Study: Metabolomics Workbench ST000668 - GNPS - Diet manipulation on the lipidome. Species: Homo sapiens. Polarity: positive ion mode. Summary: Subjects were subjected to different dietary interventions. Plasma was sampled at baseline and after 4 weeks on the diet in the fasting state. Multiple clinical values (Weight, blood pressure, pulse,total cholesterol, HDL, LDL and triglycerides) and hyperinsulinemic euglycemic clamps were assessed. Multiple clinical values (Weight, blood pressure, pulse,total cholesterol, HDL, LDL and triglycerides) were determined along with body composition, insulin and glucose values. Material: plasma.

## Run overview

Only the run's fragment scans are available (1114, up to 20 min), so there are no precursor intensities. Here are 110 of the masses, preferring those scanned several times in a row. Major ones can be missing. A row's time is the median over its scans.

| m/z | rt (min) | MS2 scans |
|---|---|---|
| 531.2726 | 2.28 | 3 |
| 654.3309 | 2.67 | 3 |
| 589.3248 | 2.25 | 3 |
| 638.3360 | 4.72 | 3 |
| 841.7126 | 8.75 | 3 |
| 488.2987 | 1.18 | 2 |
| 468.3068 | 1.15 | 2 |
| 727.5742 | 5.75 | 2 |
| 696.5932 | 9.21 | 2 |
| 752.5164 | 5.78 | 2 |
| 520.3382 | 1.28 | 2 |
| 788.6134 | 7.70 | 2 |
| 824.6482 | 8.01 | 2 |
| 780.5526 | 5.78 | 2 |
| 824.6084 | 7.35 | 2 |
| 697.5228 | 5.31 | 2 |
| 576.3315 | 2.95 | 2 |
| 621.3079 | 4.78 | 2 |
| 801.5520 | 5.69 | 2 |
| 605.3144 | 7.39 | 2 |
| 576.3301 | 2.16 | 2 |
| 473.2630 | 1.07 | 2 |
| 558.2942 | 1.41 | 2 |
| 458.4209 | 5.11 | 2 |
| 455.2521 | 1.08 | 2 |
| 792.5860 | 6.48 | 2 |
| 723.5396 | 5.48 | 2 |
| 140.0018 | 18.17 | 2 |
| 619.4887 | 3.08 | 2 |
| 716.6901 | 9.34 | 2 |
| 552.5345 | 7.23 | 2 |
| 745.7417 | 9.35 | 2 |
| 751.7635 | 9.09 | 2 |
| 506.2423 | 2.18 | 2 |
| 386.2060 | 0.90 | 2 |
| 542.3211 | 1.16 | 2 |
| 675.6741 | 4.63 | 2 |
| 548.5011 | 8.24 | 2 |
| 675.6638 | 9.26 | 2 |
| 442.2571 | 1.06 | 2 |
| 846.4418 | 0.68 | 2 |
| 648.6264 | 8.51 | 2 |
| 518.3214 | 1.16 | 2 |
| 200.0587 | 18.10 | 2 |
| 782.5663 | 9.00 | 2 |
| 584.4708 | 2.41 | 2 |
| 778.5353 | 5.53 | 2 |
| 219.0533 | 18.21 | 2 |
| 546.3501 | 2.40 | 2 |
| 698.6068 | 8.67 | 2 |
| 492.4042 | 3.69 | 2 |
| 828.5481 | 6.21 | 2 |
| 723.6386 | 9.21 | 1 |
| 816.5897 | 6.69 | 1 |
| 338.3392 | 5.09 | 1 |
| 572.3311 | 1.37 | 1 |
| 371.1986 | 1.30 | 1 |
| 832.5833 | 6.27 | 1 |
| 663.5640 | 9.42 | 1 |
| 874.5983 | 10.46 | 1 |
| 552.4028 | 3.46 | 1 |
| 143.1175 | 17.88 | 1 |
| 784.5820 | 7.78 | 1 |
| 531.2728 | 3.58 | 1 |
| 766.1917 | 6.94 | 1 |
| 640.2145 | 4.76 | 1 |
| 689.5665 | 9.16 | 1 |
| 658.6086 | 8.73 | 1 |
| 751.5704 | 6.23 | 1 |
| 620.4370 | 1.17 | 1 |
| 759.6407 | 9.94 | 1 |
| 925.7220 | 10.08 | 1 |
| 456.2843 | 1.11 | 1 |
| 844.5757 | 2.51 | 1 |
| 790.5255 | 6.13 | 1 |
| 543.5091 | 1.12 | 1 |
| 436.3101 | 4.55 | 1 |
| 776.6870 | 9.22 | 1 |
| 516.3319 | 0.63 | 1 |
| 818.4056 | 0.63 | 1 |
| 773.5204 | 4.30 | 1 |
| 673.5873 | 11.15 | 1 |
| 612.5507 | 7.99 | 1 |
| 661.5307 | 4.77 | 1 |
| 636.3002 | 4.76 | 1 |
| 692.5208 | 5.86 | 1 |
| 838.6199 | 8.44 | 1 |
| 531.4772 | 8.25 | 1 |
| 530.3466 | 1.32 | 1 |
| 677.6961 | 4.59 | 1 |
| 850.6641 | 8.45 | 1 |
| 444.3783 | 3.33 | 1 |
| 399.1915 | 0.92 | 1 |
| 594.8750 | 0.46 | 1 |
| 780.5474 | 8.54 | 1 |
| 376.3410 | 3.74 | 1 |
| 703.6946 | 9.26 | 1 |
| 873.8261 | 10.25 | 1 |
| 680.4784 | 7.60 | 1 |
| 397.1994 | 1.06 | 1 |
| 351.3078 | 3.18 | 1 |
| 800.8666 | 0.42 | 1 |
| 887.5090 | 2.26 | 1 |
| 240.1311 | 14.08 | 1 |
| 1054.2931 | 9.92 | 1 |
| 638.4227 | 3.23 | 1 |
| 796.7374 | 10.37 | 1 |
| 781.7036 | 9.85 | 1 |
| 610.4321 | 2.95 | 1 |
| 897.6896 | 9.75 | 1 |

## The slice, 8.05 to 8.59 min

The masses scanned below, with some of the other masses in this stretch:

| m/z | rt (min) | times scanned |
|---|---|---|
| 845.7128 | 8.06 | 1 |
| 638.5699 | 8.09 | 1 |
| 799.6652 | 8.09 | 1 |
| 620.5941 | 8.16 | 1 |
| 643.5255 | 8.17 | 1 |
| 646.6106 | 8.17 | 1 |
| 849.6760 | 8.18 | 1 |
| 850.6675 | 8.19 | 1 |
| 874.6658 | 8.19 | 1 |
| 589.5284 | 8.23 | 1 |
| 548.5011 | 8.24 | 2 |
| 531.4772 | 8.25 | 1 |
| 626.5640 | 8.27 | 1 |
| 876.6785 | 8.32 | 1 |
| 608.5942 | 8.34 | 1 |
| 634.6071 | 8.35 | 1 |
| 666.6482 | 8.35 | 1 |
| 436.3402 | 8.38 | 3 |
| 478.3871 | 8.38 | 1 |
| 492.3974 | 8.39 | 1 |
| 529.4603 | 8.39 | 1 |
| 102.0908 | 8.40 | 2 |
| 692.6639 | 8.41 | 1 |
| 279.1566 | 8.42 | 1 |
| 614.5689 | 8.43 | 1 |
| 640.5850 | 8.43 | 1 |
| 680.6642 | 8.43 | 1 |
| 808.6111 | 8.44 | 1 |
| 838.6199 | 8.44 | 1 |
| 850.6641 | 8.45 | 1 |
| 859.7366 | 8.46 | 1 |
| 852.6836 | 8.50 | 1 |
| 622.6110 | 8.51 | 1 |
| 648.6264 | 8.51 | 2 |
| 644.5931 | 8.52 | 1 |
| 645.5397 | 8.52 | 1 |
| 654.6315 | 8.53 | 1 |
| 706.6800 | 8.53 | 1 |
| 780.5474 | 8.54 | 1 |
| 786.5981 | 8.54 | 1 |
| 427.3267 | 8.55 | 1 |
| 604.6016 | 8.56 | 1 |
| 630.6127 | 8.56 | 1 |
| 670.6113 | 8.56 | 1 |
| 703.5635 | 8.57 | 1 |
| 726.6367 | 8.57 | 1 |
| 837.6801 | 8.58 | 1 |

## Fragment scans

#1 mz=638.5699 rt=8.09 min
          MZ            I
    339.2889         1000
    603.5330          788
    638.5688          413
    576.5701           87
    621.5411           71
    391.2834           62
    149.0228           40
Fragments are those of a diacylglycerol. Mass fits DG 18:1_18:1, C39H72O5, as [M+NH4]+.
Peak assignments:
m/z 339.2889 C21H39O3+
m/z 576.5701 C38H74NO2+ (CH2O3 lost)
m/z 603.5330 C39H71O4+ (H2O + NH3 lost)
m/z 621.5411 C39H73O5+ (NH3 lost)
m/z 638.5688 precursor

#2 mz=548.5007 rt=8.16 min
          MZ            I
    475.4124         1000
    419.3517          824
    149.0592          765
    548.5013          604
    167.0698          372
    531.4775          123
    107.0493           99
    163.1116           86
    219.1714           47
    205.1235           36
The ion is C35H66NO3+.
Peak assignments:
m/z 107.0493 C7H7O+
m/z 149.0592 C9H9O2+
m/z 163.1116 C11H15O+
m/z 167.0698 C9H11O3+
m/z 419.3517 C27H47O3+
m/z 475.4124 C31H55O3+ (C4H11N lost)
m/z 531.4775 C35H63O3+ (NH3 lost)
m/z 548.5013 precursor

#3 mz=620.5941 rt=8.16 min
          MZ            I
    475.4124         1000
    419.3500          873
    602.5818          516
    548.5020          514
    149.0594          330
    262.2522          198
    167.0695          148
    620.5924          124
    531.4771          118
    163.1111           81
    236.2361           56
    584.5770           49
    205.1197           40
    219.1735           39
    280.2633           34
Ion formula probably C40H78NO3+. This scan alone may not settle the call. Much of the strong signal is not assigned to this ion.

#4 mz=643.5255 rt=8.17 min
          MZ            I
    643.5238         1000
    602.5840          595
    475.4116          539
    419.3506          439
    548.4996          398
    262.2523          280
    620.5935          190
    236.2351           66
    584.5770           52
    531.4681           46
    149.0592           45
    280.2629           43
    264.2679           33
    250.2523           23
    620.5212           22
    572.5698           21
Comes out with scan 1, and together they fit one molecule, C39H72O5, as [M+NH4]+ there and [M+Na]+ here. So this ion is probably C39H72NaO5+.

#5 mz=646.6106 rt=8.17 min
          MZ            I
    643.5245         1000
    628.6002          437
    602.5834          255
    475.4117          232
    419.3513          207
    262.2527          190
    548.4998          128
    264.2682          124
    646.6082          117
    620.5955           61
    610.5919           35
The ion is C42H80NO3+.
Peak assignments:
m/z 262.2527 C18H32N+
m/z 264.2682 C18H34N+
m/z 419.3513 C27H47O3+
m/z 475.4117 C31H55O3+
m/z 548.4998 C35H66NO3+ (C7H14 lost)
m/z 602.5834 C40H76NO2+ (C2H4O lost)
m/z 620.5955 C40H78NO3+ (C2H2 lost)
m/z 628.6002 C42H78NO2+ (H2O lost)
m/z 646.6082 precursor

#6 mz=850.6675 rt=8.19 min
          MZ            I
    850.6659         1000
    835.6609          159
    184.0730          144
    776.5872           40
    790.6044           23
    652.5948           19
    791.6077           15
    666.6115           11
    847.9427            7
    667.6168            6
[M+H]+ of PC O-42:5, C50H92NO7P (rule-based lipid annotation).
Peak assignments:
m/z 184.0730 C5H15NO4P+
m/z 790.6044 C47H85NO6P+ (C3H8O lost)
m/z 850.6659 precursor

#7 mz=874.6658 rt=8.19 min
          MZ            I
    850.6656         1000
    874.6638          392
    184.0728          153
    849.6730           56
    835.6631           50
Ion formula probably C52H93NO7P+. This scan alone may not settle the call.

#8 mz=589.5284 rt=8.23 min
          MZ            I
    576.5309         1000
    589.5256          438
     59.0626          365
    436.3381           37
The ion is C37H69N2O3+. This ion alone may not settle the call. Much of the strong signal is not assigned to this ion.

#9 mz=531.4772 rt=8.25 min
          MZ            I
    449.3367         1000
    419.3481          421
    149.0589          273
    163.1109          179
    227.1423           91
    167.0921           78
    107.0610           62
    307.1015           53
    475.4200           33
Ion formula probably C35H63O3+. This scan alone may not settle the call. Much of the strong signal is not assigned to this ion.

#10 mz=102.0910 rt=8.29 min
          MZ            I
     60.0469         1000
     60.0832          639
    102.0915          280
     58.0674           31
Ion formula probably C5H12NO+. Much of the strong signal is not assigned to this ion.

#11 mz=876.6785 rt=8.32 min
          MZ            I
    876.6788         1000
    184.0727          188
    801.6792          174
A weak lead: PC O-44:6, C52H94NO7P, [M+H]+. This scan alone may not settle the call.
Peak assignments:
m/z 184.0727 C5H15NO4P+
m/z 876.6788 precursor

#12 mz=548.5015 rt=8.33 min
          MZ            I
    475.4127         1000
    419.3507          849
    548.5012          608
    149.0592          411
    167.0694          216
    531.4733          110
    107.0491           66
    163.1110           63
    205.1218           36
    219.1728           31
Likely Irganox 1076, CCCCCCCCCCCCCCCCCCOC(=O)CCc1cc(C(C)(C)C)c(O)c(C(C)(C)C)c1 or a close isomer (C35H62O3, [M+NH4]+).
Peak assignments:
m/z 107.0491 C7H7O+
m/z 149.0592 C9H9O2+
m/z 163.1110 C11H15O+
m/z 167.0694 C9H11O3+
m/z 419.3507 C27H47O3+
m/z 475.4127 C31H55O3+ (C4H11N lost)
m/z 531.4733 C35H63O3+ (NH3 lost)
m/z 548.5012 precursor

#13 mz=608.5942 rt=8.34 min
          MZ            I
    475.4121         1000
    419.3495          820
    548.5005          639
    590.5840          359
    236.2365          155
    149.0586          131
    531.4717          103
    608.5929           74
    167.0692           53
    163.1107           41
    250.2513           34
Ion formula probably C39H78NO3+. Much of the strong signal is not assigned to this ion.

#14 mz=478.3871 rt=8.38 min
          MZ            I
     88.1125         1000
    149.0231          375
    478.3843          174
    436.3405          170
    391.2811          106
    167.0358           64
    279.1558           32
Ion formula probably C29H52NO4+.
Peak assignments:
m/z 88.1125 C5H14N+
m/z 149.0231 C8H5O3+
m/z 391.2811 C24H39O4+ (C5H13N lost)
m/z 436.3405 C26H46NO4+ (C3H6 lost)
m/z 478.3843 precursor

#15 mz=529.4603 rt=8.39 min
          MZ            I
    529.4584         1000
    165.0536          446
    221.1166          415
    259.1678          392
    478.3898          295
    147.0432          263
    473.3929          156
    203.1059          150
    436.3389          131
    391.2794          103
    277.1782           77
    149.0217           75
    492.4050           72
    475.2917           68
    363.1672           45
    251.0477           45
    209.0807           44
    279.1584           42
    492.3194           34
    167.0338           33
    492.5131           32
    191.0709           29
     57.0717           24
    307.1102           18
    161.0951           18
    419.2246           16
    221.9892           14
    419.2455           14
[M+H]+ of C35H60O3; a weak lead is CCCCCCCCCCCCCCCCCCOC(=O)C=Cc1cc(C(C)(C)C)c(O)c(C(C)(C)C)c1 or something close to it. This scan alone may not settle the call.
Peak assignments:
m/z 147.0432 C9H7O2+
m/z 165.0536 C9H9O3+
m/z 191.0709 C11H11O3+
m/z 203.1059 C13H15O2+
m/z 221.1166 C13H17O3+
m/z 259.1678 C17H23O2+
m/z 277.1782 C17H25O3+
m/z 529.4584 precursor

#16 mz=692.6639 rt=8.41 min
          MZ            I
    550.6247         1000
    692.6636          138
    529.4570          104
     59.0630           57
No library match. Formula candidates: C43H86N3O3+ 0.30.

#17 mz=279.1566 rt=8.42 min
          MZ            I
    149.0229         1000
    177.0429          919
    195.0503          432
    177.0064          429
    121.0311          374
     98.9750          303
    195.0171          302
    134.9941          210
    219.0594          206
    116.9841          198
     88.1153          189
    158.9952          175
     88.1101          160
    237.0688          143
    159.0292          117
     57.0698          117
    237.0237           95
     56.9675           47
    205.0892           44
Likely formula C16H22O4 ([M+H]+, ion C16H23O4+). Much of the strong signal is not assigned to this ion.

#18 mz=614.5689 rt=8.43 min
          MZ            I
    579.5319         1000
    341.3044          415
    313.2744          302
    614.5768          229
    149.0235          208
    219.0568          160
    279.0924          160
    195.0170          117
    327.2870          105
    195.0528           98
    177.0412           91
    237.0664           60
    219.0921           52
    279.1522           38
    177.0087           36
Lipid: DG 34:0 (C37H72O5, [M+NH4]+). Only the total of carbons and double bonds is known.
Peak assignments:
m/z 313.2744 C19H37O3+
m/z 327.2870 C20H39O3+
m/z 341.3044 C21H41O3+
m/z 579.5319 C37H71O4+ (H2O + NH3 lost)
m/z 614.5768 precursor

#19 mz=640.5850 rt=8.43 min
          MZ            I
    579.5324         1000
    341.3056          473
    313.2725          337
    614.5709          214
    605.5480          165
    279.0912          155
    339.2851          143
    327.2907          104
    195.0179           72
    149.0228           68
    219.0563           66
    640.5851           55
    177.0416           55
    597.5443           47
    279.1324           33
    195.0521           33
The ion is C39H78NO5+.
Peak assignments:
m/z 313.2725 C19H37O3+
m/z 327.2907 C23H37N+•
m/z 341.3056 C21H41O3+
m/z 579.5324 C37H71O4+ (C2H7NO lost)
m/z 597.5443 C37H73O5+ (C2H5N lost)
m/z 605.5480 C39H73O4+ (H2O + NH3 lost)
m/z 614.5709 C37H76NO5+ (C2H2 lost)
m/z 640.5851 precursor

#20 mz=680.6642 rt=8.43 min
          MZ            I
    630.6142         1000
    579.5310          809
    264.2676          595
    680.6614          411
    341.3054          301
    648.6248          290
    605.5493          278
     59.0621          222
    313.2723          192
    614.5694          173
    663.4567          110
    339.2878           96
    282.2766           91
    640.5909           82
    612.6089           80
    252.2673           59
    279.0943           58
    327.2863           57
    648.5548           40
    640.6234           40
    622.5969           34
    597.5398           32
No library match. Formula candidates: C42H86N3O3+ 0.26.

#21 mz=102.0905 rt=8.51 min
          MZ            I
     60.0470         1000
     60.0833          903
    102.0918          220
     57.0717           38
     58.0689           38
Ion formula probably C5H12NO+. Much of the strong signal is not assigned to this ion.

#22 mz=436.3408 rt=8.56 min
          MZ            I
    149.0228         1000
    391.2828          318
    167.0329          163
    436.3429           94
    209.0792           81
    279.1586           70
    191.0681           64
The ion is C26H46NO4+. This scan alone may not settle the call.
Peak assignments:
m/z 149.0228 C8H5O3+
m/z 167.0329 C8H7O4+
m/z 209.0792 C11H13O4+
m/z 279.1586 C16H23O4+
m/z 391.2828 C24H39O4+ (C2H7N lost)
m/z 436.3429 precursor

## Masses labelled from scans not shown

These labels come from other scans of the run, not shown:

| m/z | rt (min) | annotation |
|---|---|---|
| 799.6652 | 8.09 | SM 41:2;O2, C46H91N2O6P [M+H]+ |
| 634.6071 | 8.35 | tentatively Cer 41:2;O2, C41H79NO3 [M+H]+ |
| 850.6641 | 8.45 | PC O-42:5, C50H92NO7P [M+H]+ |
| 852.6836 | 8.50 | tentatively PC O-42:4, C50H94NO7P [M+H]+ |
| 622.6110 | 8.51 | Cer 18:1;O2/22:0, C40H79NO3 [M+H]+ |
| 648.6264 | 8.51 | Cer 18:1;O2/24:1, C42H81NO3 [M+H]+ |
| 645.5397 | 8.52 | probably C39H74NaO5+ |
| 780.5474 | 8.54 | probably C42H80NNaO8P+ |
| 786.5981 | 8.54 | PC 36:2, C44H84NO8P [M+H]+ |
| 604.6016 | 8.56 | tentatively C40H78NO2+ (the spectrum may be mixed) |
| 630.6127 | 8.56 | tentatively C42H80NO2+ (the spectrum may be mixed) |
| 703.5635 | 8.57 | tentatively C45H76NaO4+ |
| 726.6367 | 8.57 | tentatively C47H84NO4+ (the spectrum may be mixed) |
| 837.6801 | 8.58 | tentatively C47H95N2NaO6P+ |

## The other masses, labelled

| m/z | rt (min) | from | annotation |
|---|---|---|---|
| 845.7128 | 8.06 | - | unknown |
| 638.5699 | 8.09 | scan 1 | DG 18:1_18:1, C39H72O5 [M+NH4]+ |
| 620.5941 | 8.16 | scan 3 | tentatively C40H78NO3+ (the spectrum may be mixed) |
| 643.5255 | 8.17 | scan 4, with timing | probably [M+Na]+ of the molecule that gives 638.5699 (DG 18:1_18:1) |
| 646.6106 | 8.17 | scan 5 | C42H80NO3+ |
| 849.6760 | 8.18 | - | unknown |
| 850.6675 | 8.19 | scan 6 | PC O-42:5, C50H92NO7P [M+H]+ |
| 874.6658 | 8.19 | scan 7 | tentatively C52H93NO7P+ |
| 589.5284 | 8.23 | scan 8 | probably C37H69N2O3+ (the spectrum may be mixed) |
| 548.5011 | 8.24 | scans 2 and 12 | likely Irganox 1076 or an isomer, C35H62O3 [M+NH4]+, usually a lab contaminant |
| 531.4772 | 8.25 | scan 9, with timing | probably [M+H]+ of the molecule that gives 548.5011 (likely Irganox 1076 or an isomer), usually a lab contaminant |
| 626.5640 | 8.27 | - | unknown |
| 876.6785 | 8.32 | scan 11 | tentatively PC O-44:6, C52H94NO7P [M+H]+ |
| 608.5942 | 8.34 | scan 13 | tentatively C39H78NO3+ (the spectrum may be mixed) |
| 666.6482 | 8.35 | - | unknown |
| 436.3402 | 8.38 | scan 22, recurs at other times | probably C26H46NO4+ (perhaps background, or a peak's tail) |
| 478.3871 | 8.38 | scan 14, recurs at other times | tentatively C29H52NO4+ (perhaps background, or a peak's tail) |
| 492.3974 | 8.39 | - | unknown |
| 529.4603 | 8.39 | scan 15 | tentatively CCCCCCCCCCCCCCCCCCOC(=O)C=Cc1cc(C(C)(C)C)c(O)c(C(C)(C)C)c1 or an isomer, C35H60O3 [M+H]+, usually a lab contaminant |
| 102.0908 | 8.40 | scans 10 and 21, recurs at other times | tentatively C5H12NO+ (the spectrum may be mixed) (perhaps background, or a peak's tail) |
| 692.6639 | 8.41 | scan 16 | unknown |
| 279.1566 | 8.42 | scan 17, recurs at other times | probably C16H22O4 [M+H]+ (the spectrum may be mixed) (perhaps background, or a peak's tail) |
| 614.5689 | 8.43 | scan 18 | DG 34:0, C37H72O5 [M+NH4]+ |
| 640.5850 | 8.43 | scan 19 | C39H78NO5+ |
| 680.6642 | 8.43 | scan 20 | unknown |
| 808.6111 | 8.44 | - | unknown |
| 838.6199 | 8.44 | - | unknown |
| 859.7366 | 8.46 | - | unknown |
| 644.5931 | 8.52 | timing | probably [M+Na]+ of the molecule that gives 622.6110 (Cer 18:1;O2/22:0) |
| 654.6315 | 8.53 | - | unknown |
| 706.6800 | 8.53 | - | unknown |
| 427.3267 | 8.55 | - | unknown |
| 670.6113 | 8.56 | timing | probably [M+Na]+ of the molecule that gives 648.6264 (Cer 18:1;O2/24:1) |

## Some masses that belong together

- At 8.09 min, 2 masses probably come from one molecule, DG 18:1_18:1 (C39H72O5): 638.5699 [M+NH4]+ and 643.5255 [M+Na]+.
- At 8.24 min, 2 masses probably come from one molecule, likely Irganox 1076 or an isomer (C35H62O3), usually a lab contaminant: 548.5011 [M+NH4]+ and 531.4772 [M+H]+.
- At 8.51 min, 2 masses probably come from one molecule, Cer 18:1;O2/22:0 (C40H79NO3): 622.6110 [M+H]+ and 644.5931 [M+Na]+.
- At 8.51 min, 2 masses probably come from one molecule, Cer 18:1;O2/24:1 (C42H81NO3): 648.6264 [M+H]+ and 670.6113 [M+Na]+.